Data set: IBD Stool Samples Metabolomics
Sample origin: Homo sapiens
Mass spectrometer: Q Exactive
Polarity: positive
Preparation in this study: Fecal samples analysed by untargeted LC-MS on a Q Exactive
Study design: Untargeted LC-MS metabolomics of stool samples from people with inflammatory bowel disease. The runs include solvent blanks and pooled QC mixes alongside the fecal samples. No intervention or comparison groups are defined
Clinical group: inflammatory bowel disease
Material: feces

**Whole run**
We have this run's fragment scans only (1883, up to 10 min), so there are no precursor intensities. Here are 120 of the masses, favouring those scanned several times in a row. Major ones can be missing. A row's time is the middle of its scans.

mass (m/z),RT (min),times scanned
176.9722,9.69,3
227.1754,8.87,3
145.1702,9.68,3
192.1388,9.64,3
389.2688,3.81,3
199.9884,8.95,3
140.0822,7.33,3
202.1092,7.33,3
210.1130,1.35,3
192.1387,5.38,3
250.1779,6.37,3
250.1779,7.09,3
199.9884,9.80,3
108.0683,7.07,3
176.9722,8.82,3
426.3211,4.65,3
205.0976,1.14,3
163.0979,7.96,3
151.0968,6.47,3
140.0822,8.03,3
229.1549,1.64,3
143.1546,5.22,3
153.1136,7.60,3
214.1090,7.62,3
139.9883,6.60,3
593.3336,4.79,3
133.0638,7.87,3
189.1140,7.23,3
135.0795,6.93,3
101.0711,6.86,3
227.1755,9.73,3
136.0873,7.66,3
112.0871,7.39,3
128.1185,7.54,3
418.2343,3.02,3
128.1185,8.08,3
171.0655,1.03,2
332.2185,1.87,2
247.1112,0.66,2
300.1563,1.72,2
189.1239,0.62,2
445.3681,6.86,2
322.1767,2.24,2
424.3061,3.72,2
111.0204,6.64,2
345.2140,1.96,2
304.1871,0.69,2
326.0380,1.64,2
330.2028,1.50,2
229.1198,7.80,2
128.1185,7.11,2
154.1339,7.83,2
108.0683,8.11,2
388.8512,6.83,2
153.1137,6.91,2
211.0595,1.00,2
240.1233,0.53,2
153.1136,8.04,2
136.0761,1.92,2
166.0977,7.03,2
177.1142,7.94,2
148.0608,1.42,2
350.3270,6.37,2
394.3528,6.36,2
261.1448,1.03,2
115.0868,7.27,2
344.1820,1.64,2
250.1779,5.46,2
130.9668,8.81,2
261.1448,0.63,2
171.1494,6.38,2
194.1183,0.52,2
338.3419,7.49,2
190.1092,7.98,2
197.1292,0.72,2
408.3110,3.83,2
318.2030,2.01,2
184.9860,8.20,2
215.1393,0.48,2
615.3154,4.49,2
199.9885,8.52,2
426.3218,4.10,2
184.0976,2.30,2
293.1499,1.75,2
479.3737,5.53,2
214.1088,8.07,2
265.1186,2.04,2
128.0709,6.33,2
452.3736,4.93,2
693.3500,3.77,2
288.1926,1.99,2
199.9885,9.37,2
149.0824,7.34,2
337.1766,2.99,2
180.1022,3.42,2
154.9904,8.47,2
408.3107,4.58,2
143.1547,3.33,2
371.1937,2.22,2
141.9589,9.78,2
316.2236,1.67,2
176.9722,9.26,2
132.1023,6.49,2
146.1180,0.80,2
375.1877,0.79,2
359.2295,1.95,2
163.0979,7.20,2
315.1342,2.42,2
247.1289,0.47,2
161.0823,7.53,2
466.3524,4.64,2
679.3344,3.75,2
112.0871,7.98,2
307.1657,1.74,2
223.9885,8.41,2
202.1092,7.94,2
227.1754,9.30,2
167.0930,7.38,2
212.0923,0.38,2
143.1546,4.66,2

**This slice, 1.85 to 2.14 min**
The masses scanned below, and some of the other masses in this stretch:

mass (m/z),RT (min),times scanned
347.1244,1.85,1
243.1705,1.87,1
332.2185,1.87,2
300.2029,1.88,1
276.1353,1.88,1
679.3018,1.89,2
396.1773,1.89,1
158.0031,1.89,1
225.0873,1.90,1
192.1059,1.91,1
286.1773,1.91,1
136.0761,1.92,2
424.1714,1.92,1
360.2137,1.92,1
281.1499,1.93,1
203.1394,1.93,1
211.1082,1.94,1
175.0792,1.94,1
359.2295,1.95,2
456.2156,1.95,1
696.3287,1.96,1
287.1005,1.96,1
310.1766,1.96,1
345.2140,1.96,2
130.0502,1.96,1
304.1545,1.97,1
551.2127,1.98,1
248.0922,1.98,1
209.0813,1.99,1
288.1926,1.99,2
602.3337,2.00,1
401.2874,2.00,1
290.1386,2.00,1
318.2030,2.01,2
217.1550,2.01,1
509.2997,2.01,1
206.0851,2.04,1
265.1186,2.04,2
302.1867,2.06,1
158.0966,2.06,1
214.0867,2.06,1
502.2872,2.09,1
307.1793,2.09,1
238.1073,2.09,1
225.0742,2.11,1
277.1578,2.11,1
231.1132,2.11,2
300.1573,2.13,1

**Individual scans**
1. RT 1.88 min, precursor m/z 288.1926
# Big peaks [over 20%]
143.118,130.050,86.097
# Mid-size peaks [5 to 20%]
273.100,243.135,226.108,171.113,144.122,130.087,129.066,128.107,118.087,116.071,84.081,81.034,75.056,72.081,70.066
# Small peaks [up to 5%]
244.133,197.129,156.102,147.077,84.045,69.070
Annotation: Likely formula C13H25N3O4 ([M+H]+, ion C13H26N3O4+).
Peak formulas, by exact mass:
243.135: C11H19N2O4+ (loss of C2H7N)
197.129: C10H17N2O2+ (loss of C3H9NO2)
171.113: C8H15N2O2+
156.102: C8H14NO2+
147.077: C5H11N2O3+
143.118: C7H15N2O+
130.087: C6H12NO2+
130.050: C5H8NO3+
129.066: C5H9N2O2+
128.107: C7H14NO+
118.087: C5H12NO2+
116.071: C5H10NO2+
86.097: C5H12N+
84.081: C5H10N+
84.045: C4H6NO+
81.034: C5H5O+
75.056: C2H7N2O+
72.081: C4H10N+
70.066: C4H8N+
69.070: C5H9+

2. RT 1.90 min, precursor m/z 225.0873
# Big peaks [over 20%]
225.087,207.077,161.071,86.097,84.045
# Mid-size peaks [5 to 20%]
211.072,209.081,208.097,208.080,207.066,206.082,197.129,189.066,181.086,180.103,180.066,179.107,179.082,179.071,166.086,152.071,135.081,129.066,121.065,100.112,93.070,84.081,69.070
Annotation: Likely formula C10H12N2O4 ([M+H]+, ion C10H13N2O4+).
Possible structures for C10H12N2O4 [M+H]+ (probability):
0.13 3-[5-(2-carboxyethyl)pyrazin-2-yl]propanoic acid, O=C(O)CCc1cnc(CCC(=O)O)cn1
0.04 Oc1cc(CCc2cc(O)[nH]c2O)c(O)[nH]1
0.83 not listed
Peak formulas, by exact mass:
225.087: C10H13N2O4+ (precursor)
211.072: C9H11N2O4+ (loss of CH2)
207.077: C10H11N2O3+ (loss of H2O)
189.066: C10H9N2O2+ (loss of 2 H2O)
180.066: C9H10NO3+ (loss of CH3NO)
179.082: C9H11N2O2+ (loss of CH2O2)
166.086: C9H12NO2+ (loss of CHNO2)
161.071: C9H9N2O+ (loss of CH2O2 + H2O)
152.071: C8H10NO2+ (loss of C2H3NO2)
135.081: C9H11O+ (loss of CH2N2O3)
129.066: C5H9N2O2+ (loss of C5H4O2)
121.065: C8H9O+
93.070: C7H9+
84.081: C5H10N+
84.045: C4H6NO+
69.070: C5H9+

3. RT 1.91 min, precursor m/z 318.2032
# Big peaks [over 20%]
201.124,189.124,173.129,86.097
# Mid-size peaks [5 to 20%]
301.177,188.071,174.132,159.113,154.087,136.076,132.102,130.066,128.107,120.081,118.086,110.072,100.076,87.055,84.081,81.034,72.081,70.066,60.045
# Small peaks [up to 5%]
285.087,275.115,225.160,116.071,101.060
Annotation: Likely formula C14H27N3O5 ([M+H]+, ion C14H28N3O5+). Class: Carboxylic acids and derivatives.
Possible structures for C14H27N3O5 [M+H]+ (probability):
0.34 Ser-Ile-Val, CCC(C)C(NC(=O)C(N)CO)C(=O)NC(C(=O)O)C(C)C
0.11 Ser-Leu-Val, CC(C)CC(NC(=O)C(N)CO)C(=O)NC(C(=O)O)C(C)C
0.55 not listed
Peak formulas, by exact mass:
301.177: C14H25N2O5+ (loss of NH3)
225.160: C12H21N2O2+ (loss of C2H7NO3)
201.124: C9H17N2O3+
189.124: C8H17N2O3+
173.129: C8H17N2O2+
159.113: C7H15N2O2+
154.087: C8H12NO2+
136.076: C8H10NO+
132.102: C6H14NO2+
130.066: C9H8N+
128.107: C7H14NO+
120.081: C8H10N+
118.086: C5H12NO2+
116.071: C5H10NO2+
110.072: C5H8N3+
101.060: C5H9O2+
100.076: C5H10NO+
87.055: C3H7N2O+
86.097: C5H12N+
84.081: C5H10N+
81.034: C5H5O+
72.081: C4H10N+
70.066: C4H8N+
60.045: C2H6NO+

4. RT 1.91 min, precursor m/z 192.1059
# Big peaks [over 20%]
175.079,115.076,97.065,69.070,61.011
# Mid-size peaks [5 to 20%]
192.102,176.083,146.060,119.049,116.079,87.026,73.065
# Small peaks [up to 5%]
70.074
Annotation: The ion is C8H18NO2S+.
Peak formulas, by exact mass:
175.079: C8H15O2S+ (loss of NH3)
115.076: C6H11O2+ (loss of C2H7NS)
97.065: C6H9O+
87.026: C4H7S+
73.065: C4H9O+
69.070: C5H9+
61.011: C2H5S+

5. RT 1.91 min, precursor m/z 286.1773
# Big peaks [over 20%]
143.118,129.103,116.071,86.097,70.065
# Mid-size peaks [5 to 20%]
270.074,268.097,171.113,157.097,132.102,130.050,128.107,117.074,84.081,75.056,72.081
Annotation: Likely formula C13H23N3O4 ([M+H]+, ion C13H24N3O4+). Class: Carboxylic acids and derivatives.
Possible structures for C13H23N3O4 [M+H]+ (probability):
0.50 Gly-Ile-Pro, CCC(C)C(NC(=O)CN)C(=O)N1CCCC1C(=O)O
0.07 Gly-Leu-Pro, CC(C)CC(NC(=O)CN)C(=O)N1CCCC1C(=O)O
0.43 not listed
Peak formulas, by exact mass:
171.113: C8H15N2O2+
157.097: C7H13N2O2+
143.118: C7H15N2O+
132.102: C6H14NO2+
130.050: C5H8NO3+
129.103: C6H13N2O+
128.107: C7H14NO+
116.071: C5H10NO2+
86.097: C5H12N+
84.081: C5H10N+
75.056: C2H7N2O+
72.081: C4H10N+
70.065: C4H8N+

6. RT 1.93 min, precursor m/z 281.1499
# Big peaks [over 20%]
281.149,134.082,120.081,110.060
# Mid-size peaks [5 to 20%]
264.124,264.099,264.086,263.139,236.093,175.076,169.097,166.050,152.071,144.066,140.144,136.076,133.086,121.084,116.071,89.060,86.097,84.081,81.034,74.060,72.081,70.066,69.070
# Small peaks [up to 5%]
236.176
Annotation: Likely formula C14H20N2O4 ([M+H]+, ion C14H21N2O4+). Class: Carboxylic acids and derivatives.
Possible structures for C14H20N2O4 [M+H]+ (probability):
0.21 COC(=O)C(NC(=O)C(N)Cc1ccccc1)C(C)O (in silico)
0.79 not listed
Peak formulas, by exact mass:
281.149: C14H21N2O4+ (precursor)
264.124: C14H18NO4+ (loss of NH3)
263.139: C14H19N2O3+ (loss of H2O)
236.093: C12H14NO4+ (loss of C2H7N)
175.076: C11H11O2+
169.097: C8H13N2O2+
166.050: C8H8NO3+
152.071: C8H10NO2+
144.066: C6H10NO3+
140.144: C9H18N+
136.076: C8H10NO+
134.082: C5H12NO3+
120.081: C8H10N+
116.071: C5H10NO2+
110.060: C6H8NO+
86.097: C5H12N+
84.081: C5H10N+
81.034: C5H5O+
74.060: C3H8NO+
72.081: C4H10N+
70.066: C4H8N+
69.070: C5H9+

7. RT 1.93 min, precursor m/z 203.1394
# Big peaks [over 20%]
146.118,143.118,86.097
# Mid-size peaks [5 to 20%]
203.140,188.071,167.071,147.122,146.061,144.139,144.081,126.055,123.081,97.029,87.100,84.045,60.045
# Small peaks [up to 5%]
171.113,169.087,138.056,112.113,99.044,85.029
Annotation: Likely formula C9H18N2O3 ([M+H]+, ion C9H19N2O3+). Class: Carboxylic acids and derivatives.
Possible structures for C9H18N2O3 [M+H]+ (probability):
0.13 methyl (2S)-2-[(2-aminoacetyl)amino]-4-methylpentanoate, COC(=O)C(CC(C)C)NC(=O)CN
0.06 methyl (2S,3S)-2-[(2-aminoacetyl)amino]-3-methylpentanoate, CCC(C)C(NC(=O)CN)C(=O)OC
0.81 not listed
Peak formulas, by exact mass:
203.140: C9H19N2O3+ (precursor)
171.113: C8H15N2O2+ (loss of CH4O)
146.118: C7H16NO2+ (loss of C2H3NO)
144.139: C8H18NO+ (loss of CHNO2)
143.118: C7H15N2O+ (loss of C2H4O2)
126.055: C6H8NO2+
123.081: C8H11O+
112.113: C7H14N+ (loss of C2H5NO3)
99.044: C5H7O2+
97.029: C5H5O2+
86.097: C5H12N+
85.029: C4H5O2+
84.045: C4H6NO+
60.045: C2H6NO+

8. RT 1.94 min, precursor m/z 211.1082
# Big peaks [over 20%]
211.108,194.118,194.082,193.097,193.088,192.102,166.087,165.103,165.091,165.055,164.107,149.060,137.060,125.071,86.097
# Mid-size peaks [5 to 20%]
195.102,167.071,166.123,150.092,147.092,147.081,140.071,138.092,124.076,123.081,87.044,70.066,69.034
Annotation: Likely formula C10H14N2O3 ([M+H]+, ion C10H15N2O3+).
Peak formulas, by exact mass:
211.108: C10H15N2O3+ (precursor)
194.082: C10H12NO3+ (loss of NH3)
193.097: C10H13N2O2+ (loss of H2O)
167.071: C9H11O3+ (loss of CH4N2)
166.087: C9H12NO2+ (loss of CH3NO)
165.103: C9H13N2O+ (loss of CH2O2)
165.055: C9H9O3+ (loss of CH6N2)
150.092: C9H12NO+ (loss of CH3NO2)
149.060: C9H9O2+ (loss of CH6N2O)
147.092: C9H11N2+ (loss of CH2O2 + H2O)
140.071: C7H10NO2+ (loss of C3H5NO)
138.092: C8H12NO+ (loss of C2H3NO2)
137.060: C8H9O2+ (loss of C2H6N2O)
125.071: C6H9N2O+ (loss of C4H6O2)
124.076: C7H10NO+ (loss of C3H5NO2)
123.081: C8H11O+ (loss of C2H4N2O2)
87.044: C4H7O2+
86.097: C5H12N+
70.066: C4H8N+
69.034: C4H5O+

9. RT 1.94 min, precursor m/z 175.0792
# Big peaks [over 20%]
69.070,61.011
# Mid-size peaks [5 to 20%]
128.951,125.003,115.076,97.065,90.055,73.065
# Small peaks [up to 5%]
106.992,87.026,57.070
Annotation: Best ion formula, uncertain: C8H15O2S+. This ion alone may not settle the call.
Peak formulas, by exact mass:
115.076: C6H11O2+ (loss of C2H4S)
97.065: C6H9O+ (loss of C2H6OS)
87.026: C4H7S+ (loss of C4H8O2)
73.065: C4H9O+
69.070: C5H9+
61.011: C2H5S+
57.070: C4H9+

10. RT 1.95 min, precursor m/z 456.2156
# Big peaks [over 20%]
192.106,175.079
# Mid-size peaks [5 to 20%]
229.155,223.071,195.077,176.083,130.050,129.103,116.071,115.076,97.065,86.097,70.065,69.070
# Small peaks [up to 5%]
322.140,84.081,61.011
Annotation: Low-mass fragments fit 130.050 C5H8NO3+, 129.103 C6H13N2O+, 116.071 C5H10NO2+, 115.076 C6H11O2+, 97.065 C6H9O+, 86.097 C5H12N+, 70.065 C4H8N+, 69.070 C5H9+.

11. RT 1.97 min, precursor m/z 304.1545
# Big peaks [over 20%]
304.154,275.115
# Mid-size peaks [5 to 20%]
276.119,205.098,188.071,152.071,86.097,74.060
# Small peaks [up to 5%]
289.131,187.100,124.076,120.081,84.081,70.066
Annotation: Best ion formula, uncertain: C17H22NO4+. This ion alone may not settle the call.
Peak formulas, by exact mass:
304.154: C17H22NO4+ (precursor)
275.115: C15H17NO4+•
188.071: C11H10NO2+
152.071: C8H10NO2+
124.076: C7H10NO+
120.081: C8H10N+
86.097: C5H12N+
84.081: C5H10N+
74.060: C3H8NO+
70.066: C4H8N+

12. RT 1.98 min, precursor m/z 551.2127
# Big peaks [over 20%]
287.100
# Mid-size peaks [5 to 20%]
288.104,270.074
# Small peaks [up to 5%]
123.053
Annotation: The ion is C26H32N4NaO8+. Class: Carboxylic acids and derivatives.
Peak formulas, by exact mass:
287.100: C13H16N2NaO4+
123.053: C4H8N2NaO+

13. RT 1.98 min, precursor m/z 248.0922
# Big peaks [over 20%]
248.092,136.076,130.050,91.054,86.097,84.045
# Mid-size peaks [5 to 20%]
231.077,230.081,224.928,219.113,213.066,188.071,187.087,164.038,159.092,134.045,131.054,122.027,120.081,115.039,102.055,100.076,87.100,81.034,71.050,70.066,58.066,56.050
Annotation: The ion is C13H14NO4+.
Peak formulas, by exact mass:
248.092: C13H14NO4+ (precursor)
230.081: C13H12NO3+ (loss of H2O)
188.071: C11H10NO2+ (loss of C2H4O2)
136.076: C8H10NO+
134.045: C4H8NO4+
130.050: C5H8NO3+
120.081: C8H10N+
115.039: C5H7O3+
102.055: C4H8NO2+
100.076: C5H10NO+
91.054: C7H7+
84.045: C4H6NO+
81.034: C5H5O+
71.050: C4H7O+
70.066: C4H8N+
58.066: C3H8N+
56.050: C3H6N+

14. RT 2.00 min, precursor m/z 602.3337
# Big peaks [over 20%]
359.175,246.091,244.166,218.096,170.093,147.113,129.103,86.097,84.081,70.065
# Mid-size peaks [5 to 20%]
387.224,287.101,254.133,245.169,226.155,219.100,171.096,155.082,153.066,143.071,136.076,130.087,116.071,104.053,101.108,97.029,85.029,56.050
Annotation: Likely formula C26H47N7O7S ([M+H]+, ion C26H48N7O7S+). Class: Polypeptides.
Peak formulas, by exact mass:
359.175: C15H27N4O4S+
254.133: C12H20N3OS+
244.166: C11H22N3O3+
226.155: C11H20N3O2+
170.093: C7H12N3O2+
155.082: C7H11N2O2+
153.066: C7H9N2O2+
147.113: C6H15N2O2+
143.071: C7H11O3+
136.076: C8H10NO+
130.087: C6H12NO2+
129.103: C6H13N2O+
116.071: C5H10NO2+
104.053: C4H10NS+
101.108: C5H13N2+
97.029: C5H5O2+
86.097: C5H12N+
85.029: C4H5O2+
84.081: C5H10N+
70.065: C4H8N+
56.050: C3H6N+

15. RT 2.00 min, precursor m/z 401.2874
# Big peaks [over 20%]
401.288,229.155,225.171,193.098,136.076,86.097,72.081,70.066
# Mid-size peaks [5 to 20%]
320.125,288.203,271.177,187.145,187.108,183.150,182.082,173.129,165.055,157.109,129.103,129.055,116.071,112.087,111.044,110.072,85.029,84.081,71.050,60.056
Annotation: Likely formula C18H36N6O4 ([M+H]+, ion C18H37N6O4+). Class: Polypeptides.
Peak formulas, by exact mass:
401.288: C18H37N6O4+ (precursor)
288.203: C12H26N5O3+
271.177: C12H23N4O3+
229.155: C11H21N2O3+
225.171: C11H21N4O+
193.098: C10H13N2O2+
187.145: C9H19N2O2+
187.108: C8H15N2O3+
183.150: C10H19N2O+
182.082: C9H12NO3+
173.129: C8H17N2O2+
165.055: C9H9O3+
157.109: C6H13N4O+
136.076: C8H10NO+
129.103: C6H13N2O+
129.055: C6H9O3+
116.071: C5H10NO2+
112.087: C5H10N3+
111.044: C6H7O2+
110.072: C5H8N3+
86.097: C5H12N+
85.029: C4H5O2+
84.081: C5H10N+
72.081: C4H10N+
71.050: C4H7O+
70.066: C4H8N+

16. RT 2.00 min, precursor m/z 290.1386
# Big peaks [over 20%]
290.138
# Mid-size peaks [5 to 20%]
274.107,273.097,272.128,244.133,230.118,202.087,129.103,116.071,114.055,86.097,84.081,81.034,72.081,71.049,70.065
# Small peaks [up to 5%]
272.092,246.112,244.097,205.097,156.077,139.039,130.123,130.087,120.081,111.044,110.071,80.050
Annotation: The ion is C16H20NO4+.
Possible structures for C16H19NO4 [M+H]+ (probability):
0.19 2-(hept-6-ynoylamino)-3-(4-hydroxyphenyl)propanoic acid, C#CCCCCC(=O)NC(Cc1ccc(O)cc1)C(=O)O
0.81 not listed
Peak formulas, by exact mass:
290.138: C16H20NO4+ (precursor)
272.128: C16H18NO3+ (loss of H2O)
244.133: C15H18NO2+ (loss of CH2O2)
244.097: C14H14NO3+ (loss of C2H6O)
230.118: C14H16NO2+ (loss of C2H4O2)
202.087: C12H12NO2+ (loss of C4H8O2)
139.039: C7H7O3+
130.087: C6H12NO2+
120.081: C8H10N+
116.071: C5H10NO2+
114.055: C5H8NO2+
111.044: C6H7O2+
86.097: C5H12N+
84.081: C5H10N+
81.034: C5H5O+
80.050: C5H6N+
72.081: C4H10N+
71.049: C4H7O+
70.065: C4H8N+

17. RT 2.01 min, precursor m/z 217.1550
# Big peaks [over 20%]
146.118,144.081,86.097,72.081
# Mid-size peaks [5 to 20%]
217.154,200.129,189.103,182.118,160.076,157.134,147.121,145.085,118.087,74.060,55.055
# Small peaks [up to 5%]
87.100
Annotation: Likely formula C10H20N2O3 ([M+H]+, ion C10H21N2O3+). Class: Carboxylic acids and derivatives.
Possible structures for C10H20N2O3 [M+H]+ (probability):
0.17 Valylvaline, CC(C)C(N)C(=O)NC(C(=O)O)C(C)C
0.83 not listed
Peak formulas, by exact mass:
217.154: C10H21N2O3+ (precursor)
200.129: C10H18NO3+ (loss of NH3)
182.118: C10H16NO2+ (loss of H2O + NH3)
157.134: C8H17N2O+ (loss of C2H4O2)
146.118: C7H16NO2+ (loss of C3H5NO)
118.087: C5H12NO2+ (loss of C5H9NO)
86.097: C5H12N+
74.060: C3H8NO+
72.081: C4H10N+
55.055: C4H7+

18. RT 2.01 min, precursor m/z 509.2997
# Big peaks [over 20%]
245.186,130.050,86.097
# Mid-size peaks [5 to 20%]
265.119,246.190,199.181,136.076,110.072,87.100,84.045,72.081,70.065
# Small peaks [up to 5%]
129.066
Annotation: Low-mass fragments fit 136.076 C8H10NO+, 130.050 C5H8NO3+, 110.072 C5H8N3+, 86.097 C5H12N+, 84.045 C4H6NO+, 72.081 C4H10N+, 70.065 C4H8N+.

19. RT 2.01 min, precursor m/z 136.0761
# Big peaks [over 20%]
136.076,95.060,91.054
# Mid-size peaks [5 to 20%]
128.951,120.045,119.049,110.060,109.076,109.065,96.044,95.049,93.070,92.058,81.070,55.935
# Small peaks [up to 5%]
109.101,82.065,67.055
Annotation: The ion is C8H10NO+.
Peak formulas, by exact mass:
136.076: C8H10NO+ (precursor)
120.045: C7H6NO+ (loss of CH4)
119.049: C8H7O+ (loss of NH3)
110.060: C6H8NO+ (loss of C2H2)
109.065: C7H9O+ (loss of HCN)
96.044: C5H6NO+ (loss of C3H4)
95.049: C6H7O+ (loss of C2H3N)
93.070: C7H9+ (loss of HNCO)
91.054: C7H7+ (loss of CH3NO)
82.065: C5H8N+ (loss of C3H2O)
81.070: C6H9+ (loss of C2HNO)
67.055: C5H7+ (loss of C3H3NO)

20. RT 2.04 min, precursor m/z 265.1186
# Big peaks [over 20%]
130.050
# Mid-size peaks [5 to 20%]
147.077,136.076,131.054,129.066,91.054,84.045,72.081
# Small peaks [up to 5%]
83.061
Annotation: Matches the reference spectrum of Phenylacetylglutamine. Formula C13H16N2O4, ion [M+H]+, structure C(=O)(O)C(CCC(N)=O)NC(=O)Cc1ccccc1. Class: Organic acids and derivatives > Carboxylic acids and derivatives.
Peak formulas, by exact mass:
147.077: C5H11N2O3+
136.076: C8H10NO+
130.050: C5H8NO3+
129.066: C5H9N2O2+
91.054: C7H7+ benzyl/tropylium
84.045: C4H6NO+
83.061: C4H7N2+

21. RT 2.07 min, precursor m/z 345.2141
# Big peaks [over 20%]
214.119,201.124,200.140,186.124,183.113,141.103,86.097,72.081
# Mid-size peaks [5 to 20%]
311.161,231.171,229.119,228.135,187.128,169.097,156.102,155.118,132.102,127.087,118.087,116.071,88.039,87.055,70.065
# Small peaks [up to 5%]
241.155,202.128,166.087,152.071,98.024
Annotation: Likely formula C15H28N4O5 ([M+H]+, ion C15H29N4O5+).
Peak formulas, by exact mass:
241.155: C12H21N2O3+
231.171: C11H23N2O3+
229.119: C10H17N2O4+
228.135: C10H18N3O3+
214.119: C9H16N3O3+
201.124: C9H17N2O3+
200.140: C9H18N3O2+
186.124: C8H16N3O2+
183.113: C9H15N2O2+
169.097: C8H13N2O2+
166.087: C9H12NO2+
156.102: C8H14NO2+
155.118: C8H15N2O+
152.071: C8H10NO2+
141.103: C7H13N2O+
132.102: C6H14NO2+
127.087: C6H11N2O+
118.087: C5H12NO2+
116.071: C5H10NO2+
98.024: C4H4NO2+
88.039: C3H6NO2+
87.055: C3H7N2O+
86.097: C5H12N+
72.081: C4H10N+
70.065: C4H8N+

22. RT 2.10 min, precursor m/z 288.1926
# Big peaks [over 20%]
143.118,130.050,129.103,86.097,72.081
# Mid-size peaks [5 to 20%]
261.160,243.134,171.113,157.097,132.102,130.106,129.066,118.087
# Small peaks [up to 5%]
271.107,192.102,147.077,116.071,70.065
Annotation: Likely formula C13H25N3O4 ([M+H]+, ion C13H26N3O4+). Class: Carboxylic acids and derivatives.
Possible structures for C13H25N3O4 [M+H]+ (probability):
0.31 Gly-Val-Leu, CC(C)CC(NC(=O)C(NC(=O)CN)C(C)C)C(=O)O
0.07 Gly-Val-Ile, CCC(C)C(NC(=O)C(NC(=O)CN)C(C)C)C(=O)O
0.62 not listed
Peak formulas, by exact mass:
243.134: C11H19N2O4+ (loss of C2H7N)
192.102: C11H14NO2+
171.113: C8H15N2O2+
157.097: C7H13N2O2+
147.077: C5H11N2O3+
143.118: C7H15N2O+
132.102: C6H14NO2+
130.050: C5H8NO3+
129.103: C6H13N2O+
129.066: C5H9N2O2+
118.087: C5H12NO2+
116.071: C5H10NO2+
86.097: C5H12N+
72.081: C4H10N+
70.065: C4H8N+

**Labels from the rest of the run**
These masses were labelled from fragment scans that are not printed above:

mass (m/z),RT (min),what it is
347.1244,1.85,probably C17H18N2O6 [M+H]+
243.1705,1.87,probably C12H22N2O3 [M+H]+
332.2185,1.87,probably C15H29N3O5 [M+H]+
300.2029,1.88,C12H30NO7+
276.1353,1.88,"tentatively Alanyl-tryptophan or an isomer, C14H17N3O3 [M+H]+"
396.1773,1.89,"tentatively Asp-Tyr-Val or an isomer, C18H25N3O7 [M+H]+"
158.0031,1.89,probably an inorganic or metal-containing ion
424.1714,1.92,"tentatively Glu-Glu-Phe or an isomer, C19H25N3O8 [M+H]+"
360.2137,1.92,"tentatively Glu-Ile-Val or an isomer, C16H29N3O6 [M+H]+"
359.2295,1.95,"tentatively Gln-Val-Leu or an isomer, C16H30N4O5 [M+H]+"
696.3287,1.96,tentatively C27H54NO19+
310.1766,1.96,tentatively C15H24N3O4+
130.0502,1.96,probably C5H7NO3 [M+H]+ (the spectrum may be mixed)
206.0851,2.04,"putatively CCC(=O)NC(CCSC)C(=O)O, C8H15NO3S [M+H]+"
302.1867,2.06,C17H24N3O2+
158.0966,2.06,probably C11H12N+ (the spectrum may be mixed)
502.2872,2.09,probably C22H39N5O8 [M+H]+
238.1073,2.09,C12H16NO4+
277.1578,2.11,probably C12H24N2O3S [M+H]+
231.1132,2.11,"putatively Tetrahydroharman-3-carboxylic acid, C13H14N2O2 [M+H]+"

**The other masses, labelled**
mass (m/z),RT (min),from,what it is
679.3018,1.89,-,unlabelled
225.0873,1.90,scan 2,probably C10H12N2O4 [M+H]+
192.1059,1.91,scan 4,C8H18NO2S+
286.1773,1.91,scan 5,probably C13H23N3O4 [M+H]+
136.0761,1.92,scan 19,C8H10NO+
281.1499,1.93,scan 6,probably C14H20N2O4 [M+H]+
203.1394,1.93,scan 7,probably C9H18N2O3 [M+H]+
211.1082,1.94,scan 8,probably C10H14N2O3 [M+H]+
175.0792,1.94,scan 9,tentatively C8H15O2S+
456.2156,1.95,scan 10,unlabelled
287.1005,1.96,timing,probably [M+Na]+ of the molecule that gives 265.1186 (putatively Phenylacetylglutamine)
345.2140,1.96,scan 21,probably C15H28N4O5 [M+H]+
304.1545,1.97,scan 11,tentatively C17H22NO4+
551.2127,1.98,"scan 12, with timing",probably [2M+Na]+ of the molecule that gives 265.1186 (putatively Phenylacetylglutamine)
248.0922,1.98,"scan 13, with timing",probably [M+H-NH3]+ of the molecule that gives 265.1186 (putatively Phenylacetylglutamine)
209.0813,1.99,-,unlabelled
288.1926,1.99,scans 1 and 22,probably C13H25N3O4 [M+H]+
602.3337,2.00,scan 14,probably C26H47N7O7S [M+H]+
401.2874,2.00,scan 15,probably C18H36N6O4 [M+H]+
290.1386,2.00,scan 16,C16H20NO4+
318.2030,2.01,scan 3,probably C14H27N3O5 [M+H]+
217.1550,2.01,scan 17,probably C10H20N2O3 [M+H]+
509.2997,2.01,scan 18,unlabelled
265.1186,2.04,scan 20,"putatively Phenylacetylglutamine, C13H16N2O4 [M+H]+"
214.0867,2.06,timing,probably [M+H-NH3]+ of the molecule that gives 231.1132 (putatively Tetrahydroharman-3-carboxylic acid)
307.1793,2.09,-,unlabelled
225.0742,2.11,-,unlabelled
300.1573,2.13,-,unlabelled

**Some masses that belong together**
- At 2.04 min, 4 masses probably come from one molecule, putatively Phenylacetylglutamine (C13H16N2O4): 265.1186 [M+H]+, 287.1005 [M+Na]+, 551.2127 [2M+Na]+ and 248.0922 [M+H-NH3]+.
- At 2.11 min, 2 masses probably come from one molecule, putatively Tetrahydroharman-3-carboxylic acid (C13H14N2O2): 231.1132 [M+H]+ and 214.0867 [M+H-NH3]+.